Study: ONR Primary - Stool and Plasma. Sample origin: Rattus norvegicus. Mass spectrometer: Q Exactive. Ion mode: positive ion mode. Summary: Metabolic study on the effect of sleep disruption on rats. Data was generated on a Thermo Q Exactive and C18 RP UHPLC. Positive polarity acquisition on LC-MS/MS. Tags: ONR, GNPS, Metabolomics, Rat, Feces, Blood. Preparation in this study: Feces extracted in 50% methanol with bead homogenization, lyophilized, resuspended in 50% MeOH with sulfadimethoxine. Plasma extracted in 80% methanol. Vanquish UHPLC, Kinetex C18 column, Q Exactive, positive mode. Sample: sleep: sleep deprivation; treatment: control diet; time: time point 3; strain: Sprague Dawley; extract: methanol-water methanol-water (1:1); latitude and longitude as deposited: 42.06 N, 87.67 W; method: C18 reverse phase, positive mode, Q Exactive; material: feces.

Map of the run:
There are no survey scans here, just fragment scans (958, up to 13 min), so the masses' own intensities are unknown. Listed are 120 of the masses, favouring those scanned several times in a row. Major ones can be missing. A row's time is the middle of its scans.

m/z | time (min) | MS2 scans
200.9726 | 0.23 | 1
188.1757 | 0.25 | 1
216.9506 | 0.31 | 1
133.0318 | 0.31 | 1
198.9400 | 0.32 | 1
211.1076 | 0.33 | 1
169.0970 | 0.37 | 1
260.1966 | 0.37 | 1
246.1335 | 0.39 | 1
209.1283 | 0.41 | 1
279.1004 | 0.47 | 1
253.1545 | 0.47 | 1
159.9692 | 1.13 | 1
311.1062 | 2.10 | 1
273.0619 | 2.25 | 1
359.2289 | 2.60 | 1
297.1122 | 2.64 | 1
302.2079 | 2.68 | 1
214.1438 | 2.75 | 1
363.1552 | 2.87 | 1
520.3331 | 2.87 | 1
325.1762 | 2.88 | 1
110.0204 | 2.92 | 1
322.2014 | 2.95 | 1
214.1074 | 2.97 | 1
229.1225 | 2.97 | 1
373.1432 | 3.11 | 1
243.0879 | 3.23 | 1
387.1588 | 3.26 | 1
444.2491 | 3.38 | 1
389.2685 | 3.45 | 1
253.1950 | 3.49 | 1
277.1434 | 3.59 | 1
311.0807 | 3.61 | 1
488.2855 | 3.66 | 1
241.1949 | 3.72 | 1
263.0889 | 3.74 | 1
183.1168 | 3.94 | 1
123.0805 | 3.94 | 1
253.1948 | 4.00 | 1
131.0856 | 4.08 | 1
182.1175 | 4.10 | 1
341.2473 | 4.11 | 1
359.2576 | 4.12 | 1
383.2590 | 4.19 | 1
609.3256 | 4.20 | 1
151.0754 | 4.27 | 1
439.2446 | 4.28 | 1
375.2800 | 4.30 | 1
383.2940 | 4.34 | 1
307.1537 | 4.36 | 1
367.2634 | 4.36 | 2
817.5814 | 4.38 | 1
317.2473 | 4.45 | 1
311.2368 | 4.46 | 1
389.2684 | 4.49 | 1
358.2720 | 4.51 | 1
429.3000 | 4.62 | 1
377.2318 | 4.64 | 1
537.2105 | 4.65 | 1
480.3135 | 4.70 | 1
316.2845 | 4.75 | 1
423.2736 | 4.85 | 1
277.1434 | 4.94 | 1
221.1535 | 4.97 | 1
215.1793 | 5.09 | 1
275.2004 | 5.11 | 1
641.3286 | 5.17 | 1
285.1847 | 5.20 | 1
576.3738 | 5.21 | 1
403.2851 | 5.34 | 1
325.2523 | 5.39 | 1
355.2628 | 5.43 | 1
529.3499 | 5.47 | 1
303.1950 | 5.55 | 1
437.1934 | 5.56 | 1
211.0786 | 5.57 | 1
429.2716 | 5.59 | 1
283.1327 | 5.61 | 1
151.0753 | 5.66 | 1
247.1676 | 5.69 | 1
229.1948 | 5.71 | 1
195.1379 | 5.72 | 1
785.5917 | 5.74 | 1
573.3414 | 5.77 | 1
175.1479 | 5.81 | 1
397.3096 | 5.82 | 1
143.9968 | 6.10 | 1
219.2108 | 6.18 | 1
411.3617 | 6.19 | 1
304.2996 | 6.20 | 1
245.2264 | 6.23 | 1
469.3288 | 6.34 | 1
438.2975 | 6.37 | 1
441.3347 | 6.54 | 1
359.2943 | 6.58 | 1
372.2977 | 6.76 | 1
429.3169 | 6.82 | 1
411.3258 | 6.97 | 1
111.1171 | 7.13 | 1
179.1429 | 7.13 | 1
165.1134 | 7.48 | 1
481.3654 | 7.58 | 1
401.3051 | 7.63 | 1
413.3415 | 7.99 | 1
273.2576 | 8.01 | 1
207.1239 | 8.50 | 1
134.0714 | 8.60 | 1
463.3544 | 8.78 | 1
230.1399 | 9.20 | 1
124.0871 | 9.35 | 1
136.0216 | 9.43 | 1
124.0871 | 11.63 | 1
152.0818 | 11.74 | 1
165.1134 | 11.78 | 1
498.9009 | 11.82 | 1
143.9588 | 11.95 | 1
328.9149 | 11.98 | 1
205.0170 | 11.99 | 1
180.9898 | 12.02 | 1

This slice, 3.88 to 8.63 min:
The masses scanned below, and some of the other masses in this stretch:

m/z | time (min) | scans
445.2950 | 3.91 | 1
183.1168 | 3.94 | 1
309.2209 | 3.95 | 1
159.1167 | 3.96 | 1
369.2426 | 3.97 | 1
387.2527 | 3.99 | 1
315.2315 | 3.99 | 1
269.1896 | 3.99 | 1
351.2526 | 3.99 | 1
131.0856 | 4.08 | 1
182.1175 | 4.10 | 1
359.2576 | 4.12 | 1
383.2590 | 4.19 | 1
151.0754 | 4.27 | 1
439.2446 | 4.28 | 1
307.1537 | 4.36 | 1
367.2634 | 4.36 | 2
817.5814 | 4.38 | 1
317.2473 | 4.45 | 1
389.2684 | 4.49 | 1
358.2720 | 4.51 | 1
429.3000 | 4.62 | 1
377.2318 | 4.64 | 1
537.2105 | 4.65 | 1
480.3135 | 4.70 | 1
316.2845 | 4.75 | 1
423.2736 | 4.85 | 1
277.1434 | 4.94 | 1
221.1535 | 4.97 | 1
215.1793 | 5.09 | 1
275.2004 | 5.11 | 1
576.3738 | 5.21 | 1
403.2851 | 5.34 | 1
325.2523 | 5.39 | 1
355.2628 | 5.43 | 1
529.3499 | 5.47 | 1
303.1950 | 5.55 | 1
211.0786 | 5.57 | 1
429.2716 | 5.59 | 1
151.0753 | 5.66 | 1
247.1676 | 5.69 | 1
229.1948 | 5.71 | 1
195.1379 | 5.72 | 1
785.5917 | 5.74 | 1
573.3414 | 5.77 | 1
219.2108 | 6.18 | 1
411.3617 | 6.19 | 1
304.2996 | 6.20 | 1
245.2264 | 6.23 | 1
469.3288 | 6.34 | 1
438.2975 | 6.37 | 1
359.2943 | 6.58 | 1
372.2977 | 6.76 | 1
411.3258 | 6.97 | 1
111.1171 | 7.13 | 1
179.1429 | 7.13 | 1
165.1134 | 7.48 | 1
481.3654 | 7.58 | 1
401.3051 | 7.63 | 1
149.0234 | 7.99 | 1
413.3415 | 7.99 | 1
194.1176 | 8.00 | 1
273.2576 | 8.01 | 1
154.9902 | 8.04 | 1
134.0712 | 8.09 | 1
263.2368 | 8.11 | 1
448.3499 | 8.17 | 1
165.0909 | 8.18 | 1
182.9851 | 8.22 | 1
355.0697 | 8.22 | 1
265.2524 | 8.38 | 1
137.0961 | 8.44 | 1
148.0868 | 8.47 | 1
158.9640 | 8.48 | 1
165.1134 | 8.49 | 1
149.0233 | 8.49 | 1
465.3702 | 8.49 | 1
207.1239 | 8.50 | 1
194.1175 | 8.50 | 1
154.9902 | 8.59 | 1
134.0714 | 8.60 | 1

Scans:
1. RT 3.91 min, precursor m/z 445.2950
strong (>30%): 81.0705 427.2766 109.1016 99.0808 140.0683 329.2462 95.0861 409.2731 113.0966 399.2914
Composition C27H41O5+; not identified further.
Peak assignments: m/z 81.0705 C6H9+; m/z 95.0861 C7H11+; m/z 99.0808 C6H11O+; m/z 109.1016 C8H13+; m/z 113.0966 C7H13O+; m/z 399.2914 C26H39O3+ loss of CH2O2

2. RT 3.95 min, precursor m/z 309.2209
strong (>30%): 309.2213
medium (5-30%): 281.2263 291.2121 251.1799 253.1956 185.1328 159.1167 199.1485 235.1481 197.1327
Composition C22H29O+; not identified further.
Peak assignments: m/z 159.1167 C12H15+ loss of C10H14O; m/z 185.1328 C14H17+ loss of C8H12O; m/z 197.1327 C15H17+ loss of C7H12O; m/z 199.1485 C15H19+ loss of C7H10O; m/z 235.1481 C18H19+ loss of C4H10O; m/z 251.1799 C19H23+ loss of C3H6O; m/z 253.1956 C19H25+ loss of C3H4O; m/z 281.2263 C21H29+ loss of CO; m/z 291.2121 C22H27+ loss of H2O; m/z 309.2213 C22H29O+ (precursor)

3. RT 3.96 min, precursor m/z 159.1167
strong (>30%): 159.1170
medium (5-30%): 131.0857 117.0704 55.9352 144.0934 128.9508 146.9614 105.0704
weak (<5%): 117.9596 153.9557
Composition C12H15+; not identified further.
Candidates for C12H16O [M+H-H2O]+, with the chance of each: 0.09 4,6-dimethyl-1,2,3,4-tetrahydronaphthalen-1-ol, Cc1ccc2c(c1)C(C)CCC2O; 0.09 1,6-dimethyl-3,4-dihydro-2H-naphthalen-1-ol, Cc1ccc2c(c1)CCCC2(C)O; 0.05 4,5-dimethyl-1,2,3,4-tetrahydronaphthalen-1-ol, Cc1cccc2c1C(C)CCC2O; 0.03 2,2,5-trimethyl-1,3-dihydroinden-1-ol, Cc1ccc2c(c1)CC(C)(C)C2O; 0.74 none of these
Peak assignments: m/z 105.0704 C8H9+ loss of C4H6; m/z 117.0704 C9H9+ loss of C3H6; m/z 131.0857 C10H11+ loss of C2H4; m/z 144.0934 C11H12+•; m/z 159.1170 C12H15+ (precursor)

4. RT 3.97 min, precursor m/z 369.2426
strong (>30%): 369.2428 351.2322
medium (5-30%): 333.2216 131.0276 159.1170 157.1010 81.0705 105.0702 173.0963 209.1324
Composition C24H33O3+; not identified further.
Peak assignments: m/z 81.0705 C6H9+; m/z 105.0702 C8H9+; m/z 157.1010 C12H13+; m/z 159.1170 C12H15+; m/z 173.0963 C12H13O+ loss of C12H20O2; m/z 209.1324 C16H17+ loss of C8H16O3; m/z 333.2216 C24H29O+ loss of 2 H2O; m/z 351.2322 C24H31O2+ loss of H2O; m/z 369.2428 C24H33O3+ (precursor)

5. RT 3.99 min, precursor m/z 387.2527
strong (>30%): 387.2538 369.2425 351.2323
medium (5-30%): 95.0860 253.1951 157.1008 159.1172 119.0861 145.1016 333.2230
Composition C24H35O4+; not identified further. Class: Steroids and steroid derivatives.
Peak assignments: m/z 95.0860 C7H11+; m/z 119.0861 C9H11+; m/z 145.1016 C11H13+; m/z 157.1008 C12H13+; m/z 159.1172 C12H15+; m/z 253.1951 C19H25+ loss of C5H10O4; m/z 333.2230 C24H29O+ loss of 3 H2O; m/z 351.2323 C24H31O2+ loss of 2 H2O; m/z 369.2425 C24H33O3+ loss of H2O; m/z 387.2538 C24H35O4+ (precursor)

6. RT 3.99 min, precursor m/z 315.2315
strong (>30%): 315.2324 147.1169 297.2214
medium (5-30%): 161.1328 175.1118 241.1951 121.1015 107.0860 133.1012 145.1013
Composition C21H31O2+; not identified further. Class: Steroids and steroid derivatives.
Peak assignments: m/z 107.0860 C8H11+; m/z 121.1015 C9H13+ loss of C12H18O2; m/z 133.1012 C10H13+ loss of C11H18O2; m/z 145.1013 C11H13+ loss of C10H18O2; m/z 147.1169 C11H15+ loss of C10H16O2; m/z 161.1328 C12H17+ loss of C9H14O2; m/z 175.1118 C12H15O+ loss of C9H16O; m/z 241.1951 C18H25+ loss of C3H6O2; m/z 297.2214 C21H29O+ loss of H2O; m/z 315.2324 C21H31O2+ (precursor)

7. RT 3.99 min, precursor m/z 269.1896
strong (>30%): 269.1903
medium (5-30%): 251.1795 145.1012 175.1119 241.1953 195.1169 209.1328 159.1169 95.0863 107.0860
Composition C19H25O+; not identified further.
Candidates, with the chance of each: 0.14 CC12CCC(O)CC1=CCC1=C2CCC2(C)C(=O)CCC12 as [M+H-H2O]+; 0.13 CC12CCC3C(C=CC4=CC=CCC43C)C1CCC2=O as [M+H]+; 0.73 none of these
Peak assignments: m/z 95.0863 C7H11+ loss of C12H14O; m/z 107.0860 C8H11+ loss of C11H14O; m/z 145.1012 C11H13+ loss of C8H12O; m/z 159.1169 C12H15+ loss of C7H10O; m/z 175.1119 C12H15O+ loss of C7H10; m/z 195.1169 C15H15+ loss of C4H10O; m/z 209.1328 C16H17+ loss of C3H8O; m/z 241.1953 C18H25+ loss of CO; m/z 251.1795 C19H23+ loss of H2O; m/z 269.1903 C19H25O+ (precursor)

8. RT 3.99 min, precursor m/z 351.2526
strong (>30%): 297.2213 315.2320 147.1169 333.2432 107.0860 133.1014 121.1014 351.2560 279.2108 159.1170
C21H35O4+; most likely C21H34O4 as [M+H]+. No structure assigned. Class: Steroids and steroid derivatives.
Candidates for C21H34O4 [M+H]+, with the chance of each: 0.30 3alpha,20alpha,21-Trihydroxy-5beta-pregnane-11-one, CC12CC(=O)C3C(CCC4CC(O)CCC43C)C1CCC2C(O)CO; 0.07 Pregnanetriolone, CC(O)C1(O)CCC2C3CCC4CC(O)CCC4(C)C3C(=O)CC21C; 0.63 none of these
Peak assignments: m/z 107.0860 C8H11+; m/z 121.1014 C9H13+; m/z 133.1014 C10H13+; m/z 147.1169 C11H15+; m/z 159.1170 C12H15+ loss of C9H20O4; m/z 279.2108 C21H27+; m/z 297.2213 C21H29O+ loss of 3 H2O; m/z 315.2320 C21H31O2+ loss of 2 H2O; m/z 333.2432 C21H33O3+ loss of H2O; m/z 351.2560 C21H35O4+ (precursor)

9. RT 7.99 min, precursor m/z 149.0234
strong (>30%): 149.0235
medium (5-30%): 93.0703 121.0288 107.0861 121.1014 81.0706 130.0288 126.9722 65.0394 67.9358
Tentative composition C8H5O3+.

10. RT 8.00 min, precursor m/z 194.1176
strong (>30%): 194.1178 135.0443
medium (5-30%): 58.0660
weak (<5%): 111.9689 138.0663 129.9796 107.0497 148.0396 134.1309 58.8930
Tentatively (4-carboxyphenyl)methyl-trimethylazanium, C[N+](C)(C)Cc1ccc(C(=O)O)cc1 (C11H16NO2, [M]+).
Candidates for C11H16NO2 [M]+, with the chance of each: 0.58 (4-carboxyphenyl)methyl-trimethylazanium, C[N+](C)(C)Cc1ccc(C(=O)O)cc1; 0.06 (3-carboxyphenyl)methyl-trimethylazanium, C[N+](C)(C)Cc1cccc(C(=O)O)c1; 0.36 none of these
Peak assignments: m/z 58.0660 C3H8N+ loss of C8H8O2; m/z 135.0443 C8H7O2+ loss of C3H9N; m/z 194.1178 C11H16NO2+ (precursor)

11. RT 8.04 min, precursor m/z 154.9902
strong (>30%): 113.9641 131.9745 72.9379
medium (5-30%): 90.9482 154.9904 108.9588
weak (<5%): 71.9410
Likely inorganic or metal-containing ion.

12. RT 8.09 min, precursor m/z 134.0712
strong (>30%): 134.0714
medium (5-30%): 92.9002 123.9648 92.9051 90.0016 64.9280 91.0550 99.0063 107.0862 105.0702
Composition C7H8N3+; not identified further. This scan alone may not settle the call.

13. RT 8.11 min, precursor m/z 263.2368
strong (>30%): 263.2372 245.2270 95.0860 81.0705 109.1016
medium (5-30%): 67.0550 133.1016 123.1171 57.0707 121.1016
Composition C18H31O+; not identified further. Class: Fatty Acyls.
Peak assignments: m/z 57.0707 C4H9+; m/z 67.0550 C5H7+ loss of C13H24O; m/z 81.0705 C6H9+ loss of C12H22O; m/z 95.0860 C7H11+ loss of C11H20O; m/z 109.1016 C8H13+ loss of C10H18O; m/z 121.1016 C9H13+ loss of C9H18O; m/z 123.1171 C9H15+ loss of C9H16O; m/z 133.1016 C10H13+ loss of C8H18O; m/z 245.2270 C18H29+ loss of H2O; m/z 263.2372 C18H31O+ (precursor)

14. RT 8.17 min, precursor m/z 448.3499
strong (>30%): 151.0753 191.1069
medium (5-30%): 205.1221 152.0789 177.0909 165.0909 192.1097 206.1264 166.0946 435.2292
C28H47O4+; most likely C28H46O4 as [M+H]+. No structure assigned. Class: Prenol lipids. What was isolated is the M+1 isotope of that ion.

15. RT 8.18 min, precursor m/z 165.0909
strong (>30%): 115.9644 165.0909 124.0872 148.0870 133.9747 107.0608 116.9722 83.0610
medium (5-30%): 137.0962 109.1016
Tentative composition C10H13O2+. Much of the strong signal is not assigned to this ion.

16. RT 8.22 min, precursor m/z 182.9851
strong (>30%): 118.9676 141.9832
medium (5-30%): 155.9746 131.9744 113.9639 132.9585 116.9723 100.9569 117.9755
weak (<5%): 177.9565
Likely inorganic or metal-containing ion.

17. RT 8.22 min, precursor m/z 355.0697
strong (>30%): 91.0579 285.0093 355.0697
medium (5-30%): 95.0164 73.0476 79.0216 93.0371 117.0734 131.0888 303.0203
Likely siloxane background ion. This scan alone may not settle the call.

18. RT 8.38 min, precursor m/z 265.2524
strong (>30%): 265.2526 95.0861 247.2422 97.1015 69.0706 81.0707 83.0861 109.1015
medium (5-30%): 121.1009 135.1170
C18H33O+; most likely C18H34O2 as [M+H-H2O]+. No structure assigned. Class: Fatty Acyls.
Peak assignments: m/z 69.0706 C5H9+ loss of C13H24O; m/z 81.0707 C6H9+ loss of C12H24O; m/z 83.0861 C6H11+ loss of C12H22O; m/z 95.0861 C7H11+ loss of C11H22O; m/z 97.1015 C7H13+ loss of C11H20O; m/z 109.1015 C8H13+ loss of C10H20O; m/z 121.1009 C9H13+ loss of C9H20O; m/z 135.1170 C10H15+ loss of C8H18O; m/z 247.2422 C18H31+ loss of H2O; m/z 265.2526 C18H33O+ (precursor)

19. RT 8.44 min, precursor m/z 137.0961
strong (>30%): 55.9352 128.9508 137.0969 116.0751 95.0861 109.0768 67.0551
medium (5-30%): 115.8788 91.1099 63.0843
Tentative composition C9H13O+.

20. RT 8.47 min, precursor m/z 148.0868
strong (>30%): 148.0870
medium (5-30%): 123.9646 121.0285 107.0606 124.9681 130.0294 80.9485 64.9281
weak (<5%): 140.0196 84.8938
Tentative composition C8H10N3+.

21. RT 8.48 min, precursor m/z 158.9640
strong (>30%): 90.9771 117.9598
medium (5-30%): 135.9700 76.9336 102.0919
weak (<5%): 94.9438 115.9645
Likely salt cluster ion.

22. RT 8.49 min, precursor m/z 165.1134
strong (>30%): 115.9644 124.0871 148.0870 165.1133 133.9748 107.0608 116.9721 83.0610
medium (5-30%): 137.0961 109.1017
Tentative composition C8H13N4+.
Peak assignments: m/z 83.0610 C4H7N2+ loss of C4H6N2; m/z 107.0608 C6H7N2+ loss of C2H6N2; m/z 124.0871 C6H10N3+ loss of C2H3N; m/z 148.0870 C8H10N3+ loss of NH3; m/z 165.1133 C8H13N4+ (precursor)

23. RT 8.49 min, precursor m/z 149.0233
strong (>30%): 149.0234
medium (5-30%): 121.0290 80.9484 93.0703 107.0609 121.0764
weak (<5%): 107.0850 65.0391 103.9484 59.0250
Composition C8H5O3+; not identified further.

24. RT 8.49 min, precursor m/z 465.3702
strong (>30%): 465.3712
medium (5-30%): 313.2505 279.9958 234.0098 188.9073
C30H50NaO2+; most likely C30H50O2 as [M+Na]+. No structure assigned.

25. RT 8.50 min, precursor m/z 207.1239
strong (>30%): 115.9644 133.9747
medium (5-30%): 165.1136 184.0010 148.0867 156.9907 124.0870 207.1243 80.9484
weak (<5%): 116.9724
Composition C10H15N4O+; not identified further. This scan alone may not settle the call. Much of the strong signal is not assigned to this ion.

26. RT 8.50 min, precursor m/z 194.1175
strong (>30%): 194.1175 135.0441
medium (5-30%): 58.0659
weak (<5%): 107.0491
Tentatively (4-carboxyphenyl)methyl-trimethylazanium, C[N+](C)(C)Cc1ccc(C(=O)O)cc1 (C11H16NO2, [M]+).
Candidates for C11H16NO2 [M]+, with the chance of each: 0.58 (4-carboxyphenyl)methyl-trimethylazanium, C[N+](C)(C)Cc1ccc(C(=O)O)cc1; 0.06 (3-carboxyphenyl)methyl-trimethylazanium, C[N+](C)(C)Cc1cccc(C(=O)O)c1; 0.36 none of these
Peak assignments: m/z 58.0659 C3H8N+ loss of C8H8O2; m/z 107.0491 C7H7O+ loss of C4H9NO; m/z 135.0441 C8H7O2+ loss of C3H9N; m/z 194.1175 C11H16NO2+ (precursor)

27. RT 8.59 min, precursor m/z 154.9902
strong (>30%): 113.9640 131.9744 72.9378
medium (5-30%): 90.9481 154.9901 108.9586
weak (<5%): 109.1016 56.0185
Likely inorganic or metal-containing ion.

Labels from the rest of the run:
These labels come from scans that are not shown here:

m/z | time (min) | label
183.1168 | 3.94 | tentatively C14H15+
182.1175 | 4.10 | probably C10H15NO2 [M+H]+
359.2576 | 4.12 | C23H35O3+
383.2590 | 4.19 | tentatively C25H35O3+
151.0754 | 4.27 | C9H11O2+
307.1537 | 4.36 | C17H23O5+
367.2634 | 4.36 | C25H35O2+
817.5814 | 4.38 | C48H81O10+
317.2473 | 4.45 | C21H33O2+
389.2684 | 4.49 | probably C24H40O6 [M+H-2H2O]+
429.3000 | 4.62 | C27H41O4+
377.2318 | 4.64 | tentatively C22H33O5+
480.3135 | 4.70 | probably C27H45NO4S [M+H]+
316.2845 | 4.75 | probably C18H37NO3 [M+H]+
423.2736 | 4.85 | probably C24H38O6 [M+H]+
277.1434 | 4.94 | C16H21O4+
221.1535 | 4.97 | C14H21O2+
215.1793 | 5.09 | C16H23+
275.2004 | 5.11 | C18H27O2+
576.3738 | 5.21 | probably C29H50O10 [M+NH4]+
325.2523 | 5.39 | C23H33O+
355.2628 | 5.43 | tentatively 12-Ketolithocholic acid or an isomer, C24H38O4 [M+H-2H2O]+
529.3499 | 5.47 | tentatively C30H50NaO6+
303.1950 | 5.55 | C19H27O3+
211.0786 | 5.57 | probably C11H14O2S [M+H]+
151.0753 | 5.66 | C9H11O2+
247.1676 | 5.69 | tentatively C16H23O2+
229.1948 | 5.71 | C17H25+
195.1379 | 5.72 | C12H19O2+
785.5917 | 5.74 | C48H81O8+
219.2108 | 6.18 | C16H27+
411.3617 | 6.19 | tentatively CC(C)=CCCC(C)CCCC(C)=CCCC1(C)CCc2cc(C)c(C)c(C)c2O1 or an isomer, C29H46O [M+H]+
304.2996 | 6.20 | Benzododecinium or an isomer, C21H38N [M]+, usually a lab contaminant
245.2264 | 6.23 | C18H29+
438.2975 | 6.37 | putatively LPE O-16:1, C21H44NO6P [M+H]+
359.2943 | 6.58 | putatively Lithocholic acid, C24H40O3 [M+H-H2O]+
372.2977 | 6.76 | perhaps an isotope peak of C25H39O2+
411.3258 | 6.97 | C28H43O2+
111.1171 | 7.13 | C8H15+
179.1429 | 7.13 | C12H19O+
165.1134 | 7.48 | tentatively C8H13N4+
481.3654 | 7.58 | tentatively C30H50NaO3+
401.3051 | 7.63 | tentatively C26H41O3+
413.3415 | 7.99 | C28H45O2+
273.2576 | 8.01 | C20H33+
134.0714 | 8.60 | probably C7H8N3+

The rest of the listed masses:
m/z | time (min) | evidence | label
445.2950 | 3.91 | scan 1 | C27H41O5+
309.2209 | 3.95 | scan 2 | C22H29O+
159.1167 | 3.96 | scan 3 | C12H15+
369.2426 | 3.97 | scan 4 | C24H33O3+
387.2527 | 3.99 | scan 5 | C24H35O4+
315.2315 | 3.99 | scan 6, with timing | probably [M+H-2H2O]+ of the molecule that gives 351.2526 (C21H34O4)
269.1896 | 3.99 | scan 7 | C19H25O+
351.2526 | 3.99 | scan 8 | probably C21H34O4 [M+H]+
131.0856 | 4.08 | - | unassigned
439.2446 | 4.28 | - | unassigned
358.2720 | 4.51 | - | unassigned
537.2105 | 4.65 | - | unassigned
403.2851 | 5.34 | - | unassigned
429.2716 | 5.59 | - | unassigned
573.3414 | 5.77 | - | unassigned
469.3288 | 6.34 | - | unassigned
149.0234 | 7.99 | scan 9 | tentatively C8H5O3+
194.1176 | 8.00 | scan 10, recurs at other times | tentatively (4-carboxyphenyl)methyl-trimethylazanium, C11H16NO2 [M]+, usually a lab contaminant (perhaps background, or a peak's tail)
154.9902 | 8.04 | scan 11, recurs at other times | probably an inorganic or metal-containing ion (perhaps background, or a peak's tail)
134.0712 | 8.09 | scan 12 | probably C7H8N3+
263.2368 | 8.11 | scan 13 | C18H31O+
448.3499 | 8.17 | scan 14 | perhaps an isotope peak of C28H47O4+
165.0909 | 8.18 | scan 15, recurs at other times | tentatively C10H13O2+ (the spectrum may be mixed) (perhaps background, or a peak's tail)
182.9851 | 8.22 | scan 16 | probably an inorganic or metal-containing ion
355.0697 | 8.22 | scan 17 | probably a siloxane background ion
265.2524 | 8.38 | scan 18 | probably C18H34O2 [M+H-H2O]+
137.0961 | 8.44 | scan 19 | tentatively C9H13O+
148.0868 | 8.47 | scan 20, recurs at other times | tentatively C8H10N3+ (perhaps background, or a peak's tail)
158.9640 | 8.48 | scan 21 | probably a salt cluster ion
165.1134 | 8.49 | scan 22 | tentatively C8H13N4+
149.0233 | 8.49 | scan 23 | probably C8H5O3+
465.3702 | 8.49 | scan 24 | probably C30H50O2 [M+Na]+
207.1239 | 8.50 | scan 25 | probably C10H15N4O+ (the spectrum may be mixed)
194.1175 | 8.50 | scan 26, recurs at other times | tentatively (4-carboxyphenyl)methyl-trimethylazanium, C11H16NO2 [M]+, usually a lab contaminant (perhaps background, or a peak's tail)
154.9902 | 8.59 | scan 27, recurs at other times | probably an inorganic or metal-containing ion (perhaps background, or a peak's tail)

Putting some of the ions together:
- At 3.99 min, 2 masses probably come from one molecule, C21H34O4: 351.2526 [M+H]+ and 315.2315 [M+H-2H2O]+.